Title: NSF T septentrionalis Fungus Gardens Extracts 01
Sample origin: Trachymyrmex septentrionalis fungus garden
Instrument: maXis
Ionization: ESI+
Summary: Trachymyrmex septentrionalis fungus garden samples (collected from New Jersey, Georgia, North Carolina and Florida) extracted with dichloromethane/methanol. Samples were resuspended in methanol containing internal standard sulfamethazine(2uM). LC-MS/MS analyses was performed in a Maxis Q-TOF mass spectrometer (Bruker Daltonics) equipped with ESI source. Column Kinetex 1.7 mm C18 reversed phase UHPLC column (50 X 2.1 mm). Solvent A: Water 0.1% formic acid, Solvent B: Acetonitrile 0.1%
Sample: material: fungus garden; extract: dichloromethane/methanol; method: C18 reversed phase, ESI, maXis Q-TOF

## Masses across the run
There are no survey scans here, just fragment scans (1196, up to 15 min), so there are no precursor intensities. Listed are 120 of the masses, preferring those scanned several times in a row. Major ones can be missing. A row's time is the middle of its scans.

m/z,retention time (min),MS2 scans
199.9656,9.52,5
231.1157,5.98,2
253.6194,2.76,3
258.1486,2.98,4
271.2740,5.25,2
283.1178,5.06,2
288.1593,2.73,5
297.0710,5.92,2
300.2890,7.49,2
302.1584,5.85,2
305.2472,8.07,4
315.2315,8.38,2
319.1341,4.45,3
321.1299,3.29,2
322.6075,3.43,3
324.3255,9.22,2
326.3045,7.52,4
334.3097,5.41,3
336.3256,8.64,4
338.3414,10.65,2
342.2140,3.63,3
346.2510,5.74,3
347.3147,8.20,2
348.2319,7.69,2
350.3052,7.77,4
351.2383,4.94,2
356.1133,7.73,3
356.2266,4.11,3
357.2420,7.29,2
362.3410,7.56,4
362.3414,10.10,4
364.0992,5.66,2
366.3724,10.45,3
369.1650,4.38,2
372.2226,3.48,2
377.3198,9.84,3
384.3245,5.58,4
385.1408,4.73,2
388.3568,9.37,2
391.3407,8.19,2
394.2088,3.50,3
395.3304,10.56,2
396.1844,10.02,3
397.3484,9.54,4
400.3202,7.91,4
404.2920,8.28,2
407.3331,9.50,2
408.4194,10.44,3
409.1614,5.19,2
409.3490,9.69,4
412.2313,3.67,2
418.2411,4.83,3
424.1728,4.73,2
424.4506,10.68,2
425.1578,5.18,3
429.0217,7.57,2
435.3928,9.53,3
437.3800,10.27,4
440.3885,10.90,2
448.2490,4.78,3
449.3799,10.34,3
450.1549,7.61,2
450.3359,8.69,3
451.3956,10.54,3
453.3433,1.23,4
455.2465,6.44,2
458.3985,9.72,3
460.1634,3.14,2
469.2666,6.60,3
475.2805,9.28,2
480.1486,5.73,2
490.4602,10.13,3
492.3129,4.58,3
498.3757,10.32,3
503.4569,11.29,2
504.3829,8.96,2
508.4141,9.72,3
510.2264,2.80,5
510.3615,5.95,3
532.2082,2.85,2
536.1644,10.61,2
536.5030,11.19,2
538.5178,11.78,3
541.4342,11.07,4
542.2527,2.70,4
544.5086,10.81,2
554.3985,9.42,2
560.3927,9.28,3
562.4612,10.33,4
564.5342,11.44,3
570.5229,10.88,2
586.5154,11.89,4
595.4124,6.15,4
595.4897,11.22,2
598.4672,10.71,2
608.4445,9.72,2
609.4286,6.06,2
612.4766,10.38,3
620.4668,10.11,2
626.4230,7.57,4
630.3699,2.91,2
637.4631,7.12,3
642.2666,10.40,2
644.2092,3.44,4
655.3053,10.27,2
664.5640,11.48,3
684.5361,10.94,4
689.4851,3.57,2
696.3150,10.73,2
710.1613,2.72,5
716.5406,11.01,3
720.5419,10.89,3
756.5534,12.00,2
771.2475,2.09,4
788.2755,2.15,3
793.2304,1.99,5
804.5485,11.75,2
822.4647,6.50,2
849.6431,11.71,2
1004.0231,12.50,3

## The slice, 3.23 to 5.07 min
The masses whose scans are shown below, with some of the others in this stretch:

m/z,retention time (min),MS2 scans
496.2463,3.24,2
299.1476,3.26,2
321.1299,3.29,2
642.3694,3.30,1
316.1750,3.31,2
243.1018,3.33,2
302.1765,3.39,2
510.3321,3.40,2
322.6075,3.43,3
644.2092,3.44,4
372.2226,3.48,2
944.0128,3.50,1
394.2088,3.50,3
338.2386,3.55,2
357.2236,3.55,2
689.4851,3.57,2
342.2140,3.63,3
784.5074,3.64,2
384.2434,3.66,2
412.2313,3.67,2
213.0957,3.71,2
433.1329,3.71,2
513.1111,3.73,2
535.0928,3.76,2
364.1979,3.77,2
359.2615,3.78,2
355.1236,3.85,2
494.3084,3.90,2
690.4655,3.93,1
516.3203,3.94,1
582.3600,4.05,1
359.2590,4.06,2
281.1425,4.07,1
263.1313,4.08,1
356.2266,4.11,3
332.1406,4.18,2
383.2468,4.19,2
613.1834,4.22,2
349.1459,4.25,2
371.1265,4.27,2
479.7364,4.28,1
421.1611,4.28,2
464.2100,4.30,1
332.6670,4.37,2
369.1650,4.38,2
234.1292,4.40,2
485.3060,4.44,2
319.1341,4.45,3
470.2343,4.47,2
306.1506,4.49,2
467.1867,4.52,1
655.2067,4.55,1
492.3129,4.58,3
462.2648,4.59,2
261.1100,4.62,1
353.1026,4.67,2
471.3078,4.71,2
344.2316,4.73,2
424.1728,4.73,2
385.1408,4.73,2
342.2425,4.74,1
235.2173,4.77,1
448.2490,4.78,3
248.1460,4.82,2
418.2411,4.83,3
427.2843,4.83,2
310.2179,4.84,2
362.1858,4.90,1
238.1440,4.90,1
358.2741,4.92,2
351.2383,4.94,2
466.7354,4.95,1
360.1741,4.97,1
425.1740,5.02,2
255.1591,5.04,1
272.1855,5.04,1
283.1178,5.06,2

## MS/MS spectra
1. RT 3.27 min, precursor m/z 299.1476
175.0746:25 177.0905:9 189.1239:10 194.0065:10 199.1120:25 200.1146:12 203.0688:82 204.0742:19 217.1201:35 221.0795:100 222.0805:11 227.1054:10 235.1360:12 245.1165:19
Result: Ion C15H23O6+, likely [M+H]+ of C15H22O6; structure open.

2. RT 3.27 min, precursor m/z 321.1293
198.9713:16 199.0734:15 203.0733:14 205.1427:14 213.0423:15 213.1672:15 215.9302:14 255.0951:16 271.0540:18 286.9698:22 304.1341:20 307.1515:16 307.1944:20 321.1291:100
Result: Appears at about the same time as scan 1, and the two masses fit one molecule, C15H22O6, as [M+H]+ there and [M+Na]+ here. That would make the ion C15H22NaO6+.

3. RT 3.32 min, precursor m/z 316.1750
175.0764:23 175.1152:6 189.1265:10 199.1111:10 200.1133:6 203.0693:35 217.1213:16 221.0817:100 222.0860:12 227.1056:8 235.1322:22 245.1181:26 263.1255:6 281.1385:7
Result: Appears at about the same time as scan 1, and together they fit one molecule, C15H22O6, as [M+H]+ there and [M+NH4]+ here. [M+NH4]+ of C15H22O6; a weak lead is Hydroheptilidic-acid, CC(C)C1CCC2(O)COC(=O)C2C1C=C(CO)C(=O)O or something close to it. (p = 0.62). Class: Prenol lipids.
Assigned peaks: 281.1385 C15H21O5+ loss of H2O + NH3; 245.1181 C15H17O3+; 235.1322 C14H19O3+; 227.1056 C15H15O2+; 221.0817 C12H13O4+; 217.1213 C14H17O2+; 203.0693 C12H11O3+; 199.1111 C14H15O+; 189.1265 C13H17O+
Ranked candidates for C15H22O6 [M+NH4]+: Hydroheptilidic-acid, CC(C)C1CCC2(O)COC(=O)C2C1C=C(CO)C(=O)O, p=0.30; CC(C)C1CCC(O)(CO)C2C(=O)OCC(C(=O)O)=CC12, p=0.12; none of these, p=0.58

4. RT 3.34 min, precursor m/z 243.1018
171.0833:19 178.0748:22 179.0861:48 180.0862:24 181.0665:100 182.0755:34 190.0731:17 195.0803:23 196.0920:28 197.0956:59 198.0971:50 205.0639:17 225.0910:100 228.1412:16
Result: Ion C15H15O3+, likely [M+H]+ of C15H14O3; structure open.

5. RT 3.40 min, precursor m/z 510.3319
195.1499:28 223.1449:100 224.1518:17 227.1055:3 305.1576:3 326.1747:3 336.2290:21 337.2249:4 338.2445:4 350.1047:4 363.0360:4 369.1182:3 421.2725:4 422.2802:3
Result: Candidate ion formulas, none certain: C30H44N3O4+ 0.28.

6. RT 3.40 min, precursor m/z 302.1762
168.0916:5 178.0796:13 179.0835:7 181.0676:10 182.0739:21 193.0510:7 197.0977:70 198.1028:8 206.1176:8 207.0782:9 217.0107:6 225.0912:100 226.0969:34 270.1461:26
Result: Best ion formula, uncertain: C18H24NO3+. A better scan would help confirm this.

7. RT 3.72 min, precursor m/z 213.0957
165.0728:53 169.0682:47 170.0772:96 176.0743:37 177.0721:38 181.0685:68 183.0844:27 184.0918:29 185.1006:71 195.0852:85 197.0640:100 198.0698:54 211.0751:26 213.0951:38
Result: Mass differences fit H2O to 195.0852, CO to 185.1006, CH2O to 183.0844, CH4O to 181.0685.

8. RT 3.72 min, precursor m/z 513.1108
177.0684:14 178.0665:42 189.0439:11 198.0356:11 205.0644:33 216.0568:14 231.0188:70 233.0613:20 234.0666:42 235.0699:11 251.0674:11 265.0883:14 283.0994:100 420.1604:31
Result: Candidate ion formulas, none certain: C20H25N4O8S2+ 0.14.

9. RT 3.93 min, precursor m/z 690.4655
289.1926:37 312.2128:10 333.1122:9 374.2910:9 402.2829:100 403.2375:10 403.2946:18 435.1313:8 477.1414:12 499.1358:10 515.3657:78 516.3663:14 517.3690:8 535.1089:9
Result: Candidate ion formulas, none certain: C36H65N3NaO8+ 0.15.

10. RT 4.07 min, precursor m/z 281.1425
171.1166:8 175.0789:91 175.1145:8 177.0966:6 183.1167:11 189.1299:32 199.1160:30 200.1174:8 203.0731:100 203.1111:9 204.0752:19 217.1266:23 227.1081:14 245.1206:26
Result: Mass differences fit 2 H2O to 245.1206, CH2O2 + H2O to 217.1266.

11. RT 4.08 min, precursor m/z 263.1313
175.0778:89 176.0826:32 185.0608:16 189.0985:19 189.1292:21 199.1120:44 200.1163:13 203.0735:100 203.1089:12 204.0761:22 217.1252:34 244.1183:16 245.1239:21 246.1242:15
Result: Best ion formula, uncertain: C12H23O4S+.

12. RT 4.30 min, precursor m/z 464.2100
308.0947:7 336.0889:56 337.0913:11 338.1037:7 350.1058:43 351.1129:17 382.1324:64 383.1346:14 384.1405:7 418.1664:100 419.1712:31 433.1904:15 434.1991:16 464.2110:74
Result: Mass differences fit CH2O to 434.1991. Candidate ion formulas, none certain: C24H34NO6S+ 0.30.

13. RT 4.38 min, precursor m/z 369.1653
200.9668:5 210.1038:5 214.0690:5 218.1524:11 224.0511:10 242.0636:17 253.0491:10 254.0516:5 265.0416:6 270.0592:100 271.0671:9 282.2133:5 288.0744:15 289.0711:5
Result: Best ion formula, uncertain: C20H26NaO5+. A better scan would help confirm this. Much of the strong signal is not assigned to this ion.

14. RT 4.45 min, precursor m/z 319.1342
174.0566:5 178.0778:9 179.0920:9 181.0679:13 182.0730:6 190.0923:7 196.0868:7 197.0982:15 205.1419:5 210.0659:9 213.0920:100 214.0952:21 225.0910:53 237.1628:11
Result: Best ion formula, uncertain: C21H19O3+. A better scan would help confirm this.

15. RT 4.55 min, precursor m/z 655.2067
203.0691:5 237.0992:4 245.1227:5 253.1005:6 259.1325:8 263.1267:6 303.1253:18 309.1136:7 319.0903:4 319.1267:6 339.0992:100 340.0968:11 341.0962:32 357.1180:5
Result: Ion formula C30H42Cl2NaO10+; adduct and structure open. (p = 0.90).
Assigned peaks: 340.0968 C16H23Cl2NaO2+•; 319.1267 C13H25ClNaO5+; 319.0903 C12H21ClNaO6+; 303.1253 C14H26Cl2NaO+; 263.1267 C15H19O4+; 259.1325 C16H19O3+; 253.1005 C20H13+; 203.0691 C12H11O3+

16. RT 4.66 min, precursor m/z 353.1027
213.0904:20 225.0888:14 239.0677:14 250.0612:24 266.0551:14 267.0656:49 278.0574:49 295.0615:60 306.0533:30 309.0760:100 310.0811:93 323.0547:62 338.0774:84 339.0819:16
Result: Best ion formula, uncertain: C20H17O6+. (p = 0.56).
Assigned peaks: 338.0774 C19H14O6+•; 323.0547 C18H11O6+ loss of C2H6; 309.0760 C18H13O5+ loss of C2H4O; 306.0533 C18H10O5+•; 278.0574 C17H10O4+•; 267.0656 C16H11O4+ loss of C4H6O2; 250.0612 C16H10O3+•; 213.0904 C14H13O2+

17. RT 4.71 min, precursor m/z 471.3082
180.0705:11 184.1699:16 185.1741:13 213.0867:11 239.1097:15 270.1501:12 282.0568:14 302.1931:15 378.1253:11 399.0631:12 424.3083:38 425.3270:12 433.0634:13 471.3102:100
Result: Best ion formula, uncertain: C29H43O5+. A better scan would help confirm this. Much of the strong signal is not assigned to this ion.

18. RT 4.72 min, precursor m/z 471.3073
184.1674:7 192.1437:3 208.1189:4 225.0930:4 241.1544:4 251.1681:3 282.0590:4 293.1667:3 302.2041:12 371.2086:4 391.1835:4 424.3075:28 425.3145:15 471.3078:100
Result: Best ion formula, uncertain: C29H43O5+. A better scan would help confirm this.

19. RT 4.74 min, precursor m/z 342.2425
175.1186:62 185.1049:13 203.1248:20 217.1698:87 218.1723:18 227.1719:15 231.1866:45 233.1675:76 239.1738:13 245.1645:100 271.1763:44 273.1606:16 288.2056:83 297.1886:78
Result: Best ion formula, uncertain: C22H32NO2+. A better scan would help confirm this. Much of the strong signal is not assigned to this ion.

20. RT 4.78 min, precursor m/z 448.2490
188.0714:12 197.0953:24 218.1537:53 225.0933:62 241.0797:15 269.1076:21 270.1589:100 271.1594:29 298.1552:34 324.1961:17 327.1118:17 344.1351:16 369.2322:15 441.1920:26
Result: Best ion formula, uncertain: C28H34NO4+. A better scan would help confirm this.

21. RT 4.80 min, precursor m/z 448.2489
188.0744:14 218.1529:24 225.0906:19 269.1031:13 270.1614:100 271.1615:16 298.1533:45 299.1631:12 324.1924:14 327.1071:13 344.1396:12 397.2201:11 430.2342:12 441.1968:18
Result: Best ion formula, uncertain: C28H34NO4+. A better scan would help confirm this. (p = 0.67).
Assigned peaks: 344.1396 C23H20O3+•; 299.1631 C19H23O3+; 270.1614 C18H22O2+•; 269.1031 C16H15NO3+•; 225.0906 C15H13O2+; 218.1529 C14H20NO+

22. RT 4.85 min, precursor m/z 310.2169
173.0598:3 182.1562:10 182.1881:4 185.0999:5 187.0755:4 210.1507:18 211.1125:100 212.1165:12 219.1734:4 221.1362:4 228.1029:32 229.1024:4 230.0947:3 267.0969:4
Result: Best ion formula, uncertain: C21H28NO+. (p = 0.54).
Assigned peaks: 211.1125 C15H15O+ loss of C6H13N

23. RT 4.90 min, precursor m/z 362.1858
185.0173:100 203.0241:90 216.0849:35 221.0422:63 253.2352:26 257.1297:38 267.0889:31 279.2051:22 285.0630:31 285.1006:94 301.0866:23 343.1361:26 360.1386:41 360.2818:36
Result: Best ion formula, uncertain: C22H24N3O2+. Much of the strong signal is not assigned to this ion.

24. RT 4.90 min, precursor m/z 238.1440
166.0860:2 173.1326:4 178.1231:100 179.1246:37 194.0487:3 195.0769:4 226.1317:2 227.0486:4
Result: Best ion formula, uncertain: C13H20NO3+. (p = 0.71).
Assigned peaks: 178.1231 C11H16NO+ loss of C2H4O2

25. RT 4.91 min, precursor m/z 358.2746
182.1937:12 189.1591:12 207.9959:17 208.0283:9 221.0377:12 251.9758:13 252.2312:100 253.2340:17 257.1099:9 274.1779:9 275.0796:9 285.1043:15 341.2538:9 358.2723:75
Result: Best ion formula, uncertain: C23H36NO2+. (p = 0.66).
Assigned peaks: 358.2723 C23H36NO2+ (precursor); 252.2312 C16H30NO+

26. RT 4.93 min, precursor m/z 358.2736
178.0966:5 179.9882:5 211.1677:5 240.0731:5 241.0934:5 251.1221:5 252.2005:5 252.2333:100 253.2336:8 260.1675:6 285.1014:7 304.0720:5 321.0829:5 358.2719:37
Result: Best ion formula, uncertain: C23H36NO2+.

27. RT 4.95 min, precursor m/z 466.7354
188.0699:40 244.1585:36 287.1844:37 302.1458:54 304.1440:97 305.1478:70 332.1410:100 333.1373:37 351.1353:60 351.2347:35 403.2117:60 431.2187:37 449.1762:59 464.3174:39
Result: Best ion formula, uncertain: C12H2BrCl6O2+. Much of the strong signal is not assigned to this ion.

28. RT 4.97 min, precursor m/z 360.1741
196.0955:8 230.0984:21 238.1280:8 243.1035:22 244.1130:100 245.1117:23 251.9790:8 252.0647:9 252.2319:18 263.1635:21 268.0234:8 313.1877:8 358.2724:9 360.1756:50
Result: Best ion formula, uncertain: C27H22N+. This ion alone may not settle the call. (p = 0.55).
Assigned peaks: 360.1756 C27H22N+ (precursor); 244.1130 C18H14N+; 243.1035 C18H13N+•

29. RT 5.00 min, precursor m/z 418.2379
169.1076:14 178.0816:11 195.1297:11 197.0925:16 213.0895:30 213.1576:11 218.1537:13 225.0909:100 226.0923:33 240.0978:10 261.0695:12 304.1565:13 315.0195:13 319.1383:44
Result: Best ion formula, uncertain: C27H32NO3+. A better scan would help confirm this.

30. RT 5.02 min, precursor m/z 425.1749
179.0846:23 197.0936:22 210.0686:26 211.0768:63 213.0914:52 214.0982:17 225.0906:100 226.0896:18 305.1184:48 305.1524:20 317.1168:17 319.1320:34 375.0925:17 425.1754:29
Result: Best ion formula, uncertain: C28H25O4+. (p = 0.81).
Assigned peaks: 425.1754 C28H25O4+ (precursor); 319.1320 C21H19O3+; 317.1168 C21H17O3+; 305.1524 C21H21O2+; 305.1184 C20H17O3+; 225.0906 C15H13O2+; 214.0982 C14H14O2+•; 213.0914 C14H13O2+; 179.0846 C14H11+

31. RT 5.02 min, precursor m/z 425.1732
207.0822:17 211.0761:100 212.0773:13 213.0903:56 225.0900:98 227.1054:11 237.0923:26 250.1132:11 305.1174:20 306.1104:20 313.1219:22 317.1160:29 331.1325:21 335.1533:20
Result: Best ion formula, uncertain: C28H25O4+. (p = 0.51).
Assigned peaks: 331.1325 C22H19O3+ loss of C6H6O; 317.1160 C21H17O3+; 313.1219 C22H17O2+; 305.1174 C20H17O3+; 227.1054 C15H15O2+; 225.0900 C15H13O2+; 213.0903 C14H13O2+; 211.0761 C14H11O2+

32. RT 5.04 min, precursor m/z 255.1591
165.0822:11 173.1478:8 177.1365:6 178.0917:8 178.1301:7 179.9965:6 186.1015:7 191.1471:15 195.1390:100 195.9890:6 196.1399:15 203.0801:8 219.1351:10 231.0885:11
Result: Ion formula C14H23O4+; adduct and structure open. This ion alone may not settle the call.

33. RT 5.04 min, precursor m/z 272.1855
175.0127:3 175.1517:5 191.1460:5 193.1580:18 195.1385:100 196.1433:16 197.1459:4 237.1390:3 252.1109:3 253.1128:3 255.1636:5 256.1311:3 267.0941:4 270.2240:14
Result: Ion formula C14H26NO4+; adduct and structure open. (p = 0.97).
Assigned peaks: 195.1385 C12H19O2+ loss of C2H7NO2; 193.1580 C13H21O+ loss of CH5NO3

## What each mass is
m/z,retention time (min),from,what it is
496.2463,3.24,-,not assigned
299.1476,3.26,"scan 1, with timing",probably [M+H]+ of the molecule that gives 316.1750 (tentatively Hydroheptilidic-acid or an isomer)
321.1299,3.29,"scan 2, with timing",probably [M+Na]+ of the molecule that gives 316.1750 (tentatively Hydroheptilidic-acid or an isomer)
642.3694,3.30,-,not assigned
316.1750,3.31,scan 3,"tentatively Hydroheptilidic-acid or an isomer, C15H22O6 [M+NH4]+"
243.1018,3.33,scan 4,probably C15H14O3 [M+H]+
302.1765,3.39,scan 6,tentatively C18H24NO3+
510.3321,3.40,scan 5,not assigned
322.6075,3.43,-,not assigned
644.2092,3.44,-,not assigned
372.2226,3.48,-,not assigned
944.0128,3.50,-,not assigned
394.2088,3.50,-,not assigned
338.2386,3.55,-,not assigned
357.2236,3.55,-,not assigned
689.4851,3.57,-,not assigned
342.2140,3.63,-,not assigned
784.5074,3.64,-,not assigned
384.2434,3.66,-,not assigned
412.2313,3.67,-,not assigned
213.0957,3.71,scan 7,not assigned
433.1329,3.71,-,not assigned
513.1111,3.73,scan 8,not assigned
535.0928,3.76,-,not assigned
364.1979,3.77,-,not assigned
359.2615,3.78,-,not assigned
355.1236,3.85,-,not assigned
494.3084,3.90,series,"likely an ethoxylated polymer, one of a series 44.026 Da apart in neutral mass"
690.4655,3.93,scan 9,not assigned
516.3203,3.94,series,"likely an ethoxylated polymer, one of a series 44.026 Da apart in neutral mass"
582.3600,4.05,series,"likely an ethoxylated polymer, one of a series 44.026 Da apart in neutral mass"
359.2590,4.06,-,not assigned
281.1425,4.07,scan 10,not assigned
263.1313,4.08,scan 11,tentatively C12H23O4S+
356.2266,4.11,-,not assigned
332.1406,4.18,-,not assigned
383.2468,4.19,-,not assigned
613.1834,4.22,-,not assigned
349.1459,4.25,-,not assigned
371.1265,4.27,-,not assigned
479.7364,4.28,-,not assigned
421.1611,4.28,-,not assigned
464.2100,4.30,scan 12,not assigned
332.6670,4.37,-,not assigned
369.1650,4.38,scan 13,tentatively C20H26NaO5+ (the spectrum may be mixed)
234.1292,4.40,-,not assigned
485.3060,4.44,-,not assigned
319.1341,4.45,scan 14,tentatively C21H19O3+
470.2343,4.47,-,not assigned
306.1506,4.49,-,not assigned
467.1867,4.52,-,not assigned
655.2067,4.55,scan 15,C30H42Cl2NaO10+
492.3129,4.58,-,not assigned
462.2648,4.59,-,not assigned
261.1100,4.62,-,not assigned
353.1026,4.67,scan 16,tentatively C20H17O6+
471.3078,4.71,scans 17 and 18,tentatively C29H43O5+ (the spectrum may be mixed)
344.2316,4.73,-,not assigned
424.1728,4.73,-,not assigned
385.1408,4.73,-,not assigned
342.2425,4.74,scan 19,tentatively C22H32NO2+ (the spectrum may be mixed)
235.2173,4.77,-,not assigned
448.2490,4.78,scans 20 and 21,tentatively C28H34NO4+
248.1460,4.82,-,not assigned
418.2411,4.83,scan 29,tentatively C27H32NO3+
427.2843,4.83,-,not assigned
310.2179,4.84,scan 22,tentatively C21H28NO+
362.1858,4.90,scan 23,tentatively C22H24N3O2+ (the spectrum may be mixed)
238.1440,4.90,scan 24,tentatively C13H20NO3+
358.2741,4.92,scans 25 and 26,tentatively C23H36NO2+
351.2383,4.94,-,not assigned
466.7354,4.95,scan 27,tentatively C12H2BrCl6O2+ (the spectrum may be mixed)
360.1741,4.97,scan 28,tentatively C27H22N+
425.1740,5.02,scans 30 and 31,tentatively C28H25O4+
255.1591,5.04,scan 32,probably C14H23O4+
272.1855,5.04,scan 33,C14H26NO4+
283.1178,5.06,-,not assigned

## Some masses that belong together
- At 3.31 min, 3 masses probably come from one molecule, tentatively Hydroheptilidic-acid or an isomer (C15H22O6): 316.1750 [M+NH4]+, 299.1476 [M+H]+ and 321.1299 [M+Na]+.